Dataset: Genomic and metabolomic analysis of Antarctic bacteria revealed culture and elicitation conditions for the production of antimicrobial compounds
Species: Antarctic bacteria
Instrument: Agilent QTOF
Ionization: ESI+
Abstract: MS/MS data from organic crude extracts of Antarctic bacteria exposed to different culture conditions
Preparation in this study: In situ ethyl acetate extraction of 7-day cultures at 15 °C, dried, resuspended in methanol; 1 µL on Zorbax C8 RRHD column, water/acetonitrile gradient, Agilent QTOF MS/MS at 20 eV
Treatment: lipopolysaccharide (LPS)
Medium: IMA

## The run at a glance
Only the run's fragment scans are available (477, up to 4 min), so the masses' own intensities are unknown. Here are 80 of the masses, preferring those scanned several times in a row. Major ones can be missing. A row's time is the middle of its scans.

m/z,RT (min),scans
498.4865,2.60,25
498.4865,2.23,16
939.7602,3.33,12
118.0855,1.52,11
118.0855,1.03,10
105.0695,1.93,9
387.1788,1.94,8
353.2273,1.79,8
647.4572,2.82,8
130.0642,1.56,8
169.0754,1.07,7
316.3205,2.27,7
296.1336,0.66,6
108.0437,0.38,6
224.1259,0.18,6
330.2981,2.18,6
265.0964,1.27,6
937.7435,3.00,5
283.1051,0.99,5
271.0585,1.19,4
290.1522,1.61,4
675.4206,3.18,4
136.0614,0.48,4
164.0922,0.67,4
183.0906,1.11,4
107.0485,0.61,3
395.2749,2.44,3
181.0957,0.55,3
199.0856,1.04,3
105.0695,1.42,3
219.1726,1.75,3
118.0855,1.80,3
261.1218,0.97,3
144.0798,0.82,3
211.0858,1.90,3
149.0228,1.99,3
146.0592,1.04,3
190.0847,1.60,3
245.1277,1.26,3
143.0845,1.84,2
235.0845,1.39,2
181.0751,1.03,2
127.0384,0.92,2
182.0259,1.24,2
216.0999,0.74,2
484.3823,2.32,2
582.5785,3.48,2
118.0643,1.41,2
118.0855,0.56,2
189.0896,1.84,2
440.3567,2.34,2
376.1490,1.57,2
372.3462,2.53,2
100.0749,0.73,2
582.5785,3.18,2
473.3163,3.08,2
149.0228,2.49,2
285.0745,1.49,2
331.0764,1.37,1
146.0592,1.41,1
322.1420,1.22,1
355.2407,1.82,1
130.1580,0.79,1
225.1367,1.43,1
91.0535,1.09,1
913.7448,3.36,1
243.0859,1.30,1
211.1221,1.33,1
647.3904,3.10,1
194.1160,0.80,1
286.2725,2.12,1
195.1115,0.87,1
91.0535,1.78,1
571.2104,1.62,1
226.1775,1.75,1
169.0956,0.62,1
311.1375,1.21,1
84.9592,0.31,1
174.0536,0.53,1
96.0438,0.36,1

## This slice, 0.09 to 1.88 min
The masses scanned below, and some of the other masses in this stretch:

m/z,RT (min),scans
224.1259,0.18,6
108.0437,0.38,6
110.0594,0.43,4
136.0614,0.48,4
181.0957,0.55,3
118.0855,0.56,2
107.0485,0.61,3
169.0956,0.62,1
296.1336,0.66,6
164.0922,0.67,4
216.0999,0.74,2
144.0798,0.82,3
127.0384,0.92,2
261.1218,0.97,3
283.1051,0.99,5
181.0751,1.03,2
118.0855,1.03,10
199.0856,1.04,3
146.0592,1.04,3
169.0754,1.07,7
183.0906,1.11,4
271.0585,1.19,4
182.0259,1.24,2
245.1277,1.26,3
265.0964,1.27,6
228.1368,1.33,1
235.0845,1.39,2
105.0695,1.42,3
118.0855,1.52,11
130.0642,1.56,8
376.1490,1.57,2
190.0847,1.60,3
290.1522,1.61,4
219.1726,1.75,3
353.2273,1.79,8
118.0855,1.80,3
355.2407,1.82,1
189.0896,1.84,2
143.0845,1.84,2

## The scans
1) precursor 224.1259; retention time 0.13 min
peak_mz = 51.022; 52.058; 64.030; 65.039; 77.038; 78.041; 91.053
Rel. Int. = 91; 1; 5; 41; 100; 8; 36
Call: Tentative composition C12H18NO3+. A better scan would help confirm this. (p = 0.86).
Assigned peaks:
51.022 C4H3+
65.039 C5H5+
77.038 C6H5+
91.053 C7H7+

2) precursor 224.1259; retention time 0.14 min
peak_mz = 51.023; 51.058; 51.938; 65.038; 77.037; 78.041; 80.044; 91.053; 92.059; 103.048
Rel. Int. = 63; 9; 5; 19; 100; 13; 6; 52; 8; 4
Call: Tentative composition C12H18NO3+. A better scan would help confirm this. (p = 0.69).
Assigned peaks:
51.023 C4H3+
65.038 C5H5+
77.037 C6H5+
91.053 C7H7+

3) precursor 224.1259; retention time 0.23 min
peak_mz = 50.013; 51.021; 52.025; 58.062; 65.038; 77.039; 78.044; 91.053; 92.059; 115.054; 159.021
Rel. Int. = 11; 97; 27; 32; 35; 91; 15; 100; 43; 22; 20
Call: The ion is C12H18NO3+. A better scan would help confirm this. (p = 0.93).
Assigned peaks:
51.021 C4H3+
65.038 C5H5+
77.039 C6H5+
91.053 C7H7+
115.054 C9H7+

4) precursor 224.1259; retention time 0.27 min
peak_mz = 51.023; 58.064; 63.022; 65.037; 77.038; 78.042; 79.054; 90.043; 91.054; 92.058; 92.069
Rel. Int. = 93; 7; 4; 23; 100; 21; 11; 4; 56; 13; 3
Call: Tentative composition C12H18NO3+. A better scan would help confirm this. (p = 0.90).
Assigned peaks:
51.023 C4H3+
58.064 C3H8N+
63.022 C5H3+
65.037 C5H5+
77.038 C6H5+
79.054 C6H7+
91.054 C7H7+

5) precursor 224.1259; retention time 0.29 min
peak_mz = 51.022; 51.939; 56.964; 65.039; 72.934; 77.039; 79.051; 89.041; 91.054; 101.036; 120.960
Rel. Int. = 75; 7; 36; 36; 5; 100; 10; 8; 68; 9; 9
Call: The ion is C12H18NO3+. A better scan would help confirm this. (p = 0.96).
Assigned peaks:
51.022 C4H3+
65.039 C5H5+
77.039 C6H5+
91.054 C7H7+

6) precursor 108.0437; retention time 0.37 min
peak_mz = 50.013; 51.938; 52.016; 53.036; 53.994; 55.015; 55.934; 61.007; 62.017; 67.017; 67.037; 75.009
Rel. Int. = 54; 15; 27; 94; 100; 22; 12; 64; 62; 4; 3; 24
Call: The ion is C6H6NO+. A better scan would help confirm this. Much of the strong signal is not assigned to this ion.

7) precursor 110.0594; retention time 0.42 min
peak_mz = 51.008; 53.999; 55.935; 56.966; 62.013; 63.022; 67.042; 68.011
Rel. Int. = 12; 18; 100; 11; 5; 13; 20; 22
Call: Ion C6H8NO+, likely [M+H]+ of C6H7NO; structure open. Much of the strong signal is not assigned to this ion.

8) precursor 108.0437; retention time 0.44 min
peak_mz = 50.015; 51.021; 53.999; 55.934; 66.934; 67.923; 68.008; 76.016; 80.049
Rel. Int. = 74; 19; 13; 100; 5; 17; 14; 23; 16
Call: The ion is C6H6NO+. A better scan would help confirm this. Much of the strong signal is not assigned to this ion.

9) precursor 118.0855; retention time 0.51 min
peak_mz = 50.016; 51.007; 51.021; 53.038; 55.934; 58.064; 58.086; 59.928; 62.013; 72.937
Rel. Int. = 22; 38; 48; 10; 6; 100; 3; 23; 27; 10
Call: The ion is C5H12NO2+. A better scan would help confirm this. Much of the strong signal is not assigned to this ion.

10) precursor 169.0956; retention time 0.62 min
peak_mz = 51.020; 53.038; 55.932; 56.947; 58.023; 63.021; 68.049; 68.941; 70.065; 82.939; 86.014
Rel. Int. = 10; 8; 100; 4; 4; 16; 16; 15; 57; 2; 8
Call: The ion is C8H13N2O2+. A better scan would help confirm this. Much of the strong signal is not assigned to this ion.

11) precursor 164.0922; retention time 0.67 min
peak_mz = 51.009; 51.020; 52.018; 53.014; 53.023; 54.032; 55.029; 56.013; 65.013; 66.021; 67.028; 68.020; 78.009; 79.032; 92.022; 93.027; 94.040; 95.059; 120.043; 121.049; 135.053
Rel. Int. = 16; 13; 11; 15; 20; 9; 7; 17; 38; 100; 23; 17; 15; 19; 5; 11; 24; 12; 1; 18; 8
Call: Tentatively 6-dimethylaminopurine, CN(C)c1ncnc2nc[nH]c12 (C7H9N5, [M+H]+). (p = 0.53).
Possible structures for C7H9N5 [M+H]+ (probability):
6-dimethylaminopurine, CN(C)c1ncnc2nc[nH]c12, p=0.53
something else, p=0.47
Assigned peaks:
52.018 C3H2N+
53.014 C2HN2+
54.032 C3H4N+
55.029 C2H3N2+
65.013 C3HN2+
67.028 C3H3N2+
78.009 C3N3+
94.040 C4H4N3+
95.059 C5H7N2+
121.049 C5H5N4+

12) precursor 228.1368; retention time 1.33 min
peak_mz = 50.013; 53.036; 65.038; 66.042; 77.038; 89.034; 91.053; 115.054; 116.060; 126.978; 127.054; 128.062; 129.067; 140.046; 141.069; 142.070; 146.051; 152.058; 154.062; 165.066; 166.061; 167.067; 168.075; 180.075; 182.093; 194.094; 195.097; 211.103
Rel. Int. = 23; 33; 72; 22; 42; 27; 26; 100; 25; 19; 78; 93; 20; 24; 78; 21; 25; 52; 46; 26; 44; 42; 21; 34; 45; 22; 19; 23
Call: Tentative composition C15H18NO+. Much of the strong signal is not assigned to this ion.

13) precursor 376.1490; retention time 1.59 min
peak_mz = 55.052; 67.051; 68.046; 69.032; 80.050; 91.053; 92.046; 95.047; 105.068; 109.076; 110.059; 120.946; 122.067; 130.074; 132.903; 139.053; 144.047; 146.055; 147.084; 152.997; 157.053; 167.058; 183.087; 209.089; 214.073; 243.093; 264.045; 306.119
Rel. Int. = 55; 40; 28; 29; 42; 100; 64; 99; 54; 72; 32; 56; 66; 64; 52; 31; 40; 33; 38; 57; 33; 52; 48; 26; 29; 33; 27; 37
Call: Tentative composition C21H23NNaO4+. This ion alone may not settle the call. (p = 0.74).
Assigned peaks:
68.046 C2H7NNa+
80.050 C5H6N+
92.046 C4H7NNa+
95.047 C4H8NaO+
110.059 C6H8NO+

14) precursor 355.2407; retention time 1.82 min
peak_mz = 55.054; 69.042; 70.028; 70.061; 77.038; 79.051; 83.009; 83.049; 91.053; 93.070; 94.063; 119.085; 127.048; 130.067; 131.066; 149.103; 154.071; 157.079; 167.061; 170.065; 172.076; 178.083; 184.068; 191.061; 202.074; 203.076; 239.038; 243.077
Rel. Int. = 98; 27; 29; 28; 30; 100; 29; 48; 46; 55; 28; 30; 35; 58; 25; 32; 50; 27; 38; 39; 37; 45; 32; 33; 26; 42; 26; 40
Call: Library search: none. Formula: undetermined. Fragments with one fitting formula: 70.028 C3H4NO+, 55.054 C4H7+.

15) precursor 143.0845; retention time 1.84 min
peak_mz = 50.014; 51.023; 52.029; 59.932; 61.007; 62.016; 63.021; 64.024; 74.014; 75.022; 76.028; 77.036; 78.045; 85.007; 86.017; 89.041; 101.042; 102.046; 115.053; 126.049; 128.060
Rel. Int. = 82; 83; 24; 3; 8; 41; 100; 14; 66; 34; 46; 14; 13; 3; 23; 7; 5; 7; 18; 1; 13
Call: The ion is best explained as C11H11+.
Assigned peaks:
51.023 C4H3+
63.021 C5H3+
115.053 C9H7+

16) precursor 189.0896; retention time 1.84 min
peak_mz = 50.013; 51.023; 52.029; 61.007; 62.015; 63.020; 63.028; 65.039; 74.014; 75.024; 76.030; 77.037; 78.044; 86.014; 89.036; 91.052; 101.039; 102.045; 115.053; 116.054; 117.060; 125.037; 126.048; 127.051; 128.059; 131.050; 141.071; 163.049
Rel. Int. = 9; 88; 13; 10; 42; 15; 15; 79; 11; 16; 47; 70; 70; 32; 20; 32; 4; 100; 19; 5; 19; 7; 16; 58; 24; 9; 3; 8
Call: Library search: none. Formula candidates: C12H13O2+ 0.94. If C12H13O2+: fragment formulas: 131.050 C9H7O+, 115.053 C9H7+, 77.037 C6H5+, 65.039 C5H5+, 51.023 C4H3+.

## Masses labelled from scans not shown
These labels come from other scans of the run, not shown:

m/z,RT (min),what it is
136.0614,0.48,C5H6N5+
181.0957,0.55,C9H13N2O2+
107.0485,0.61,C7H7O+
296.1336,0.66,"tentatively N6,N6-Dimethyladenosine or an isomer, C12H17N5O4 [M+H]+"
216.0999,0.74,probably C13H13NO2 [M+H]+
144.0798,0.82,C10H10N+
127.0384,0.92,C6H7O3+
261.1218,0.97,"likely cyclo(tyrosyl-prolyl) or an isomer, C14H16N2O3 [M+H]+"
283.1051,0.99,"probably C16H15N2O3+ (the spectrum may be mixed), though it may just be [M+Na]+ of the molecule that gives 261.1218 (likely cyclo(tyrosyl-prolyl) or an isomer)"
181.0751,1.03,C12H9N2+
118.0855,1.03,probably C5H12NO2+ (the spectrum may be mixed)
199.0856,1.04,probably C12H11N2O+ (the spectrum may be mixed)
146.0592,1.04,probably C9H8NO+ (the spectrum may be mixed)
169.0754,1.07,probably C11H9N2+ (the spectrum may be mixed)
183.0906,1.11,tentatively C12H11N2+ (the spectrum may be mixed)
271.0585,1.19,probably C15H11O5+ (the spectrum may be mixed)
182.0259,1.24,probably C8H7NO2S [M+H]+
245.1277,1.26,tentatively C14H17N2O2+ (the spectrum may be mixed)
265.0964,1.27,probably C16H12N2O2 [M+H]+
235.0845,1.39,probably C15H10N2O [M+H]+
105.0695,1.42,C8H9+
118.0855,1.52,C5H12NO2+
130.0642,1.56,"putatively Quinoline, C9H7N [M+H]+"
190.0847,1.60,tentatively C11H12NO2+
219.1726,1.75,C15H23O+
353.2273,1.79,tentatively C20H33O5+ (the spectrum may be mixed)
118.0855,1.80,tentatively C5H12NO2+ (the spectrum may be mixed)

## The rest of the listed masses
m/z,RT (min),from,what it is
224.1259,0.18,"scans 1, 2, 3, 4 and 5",tentatively C12H18NO3+
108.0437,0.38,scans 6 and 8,probably C6H6NO+ (the spectrum may be mixed)
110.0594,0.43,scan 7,probably C6H7NO [M+H]+ (the spectrum may be mixed)
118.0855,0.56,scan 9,probably C5H12NO2+ (the spectrum may be mixed)
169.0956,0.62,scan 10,probably C8H13N2O2+ (the spectrum may be mixed)
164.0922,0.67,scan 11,"tentatively 6-dimethylaminopurine, C7H9N5 [M+H]+"
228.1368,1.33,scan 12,tentatively C15H18NO+ (the spectrum may be mixed)
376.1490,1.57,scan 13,tentatively C21H23NNaO4+
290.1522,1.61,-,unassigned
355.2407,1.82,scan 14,unassigned
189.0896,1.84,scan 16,unassigned
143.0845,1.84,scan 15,C11H11+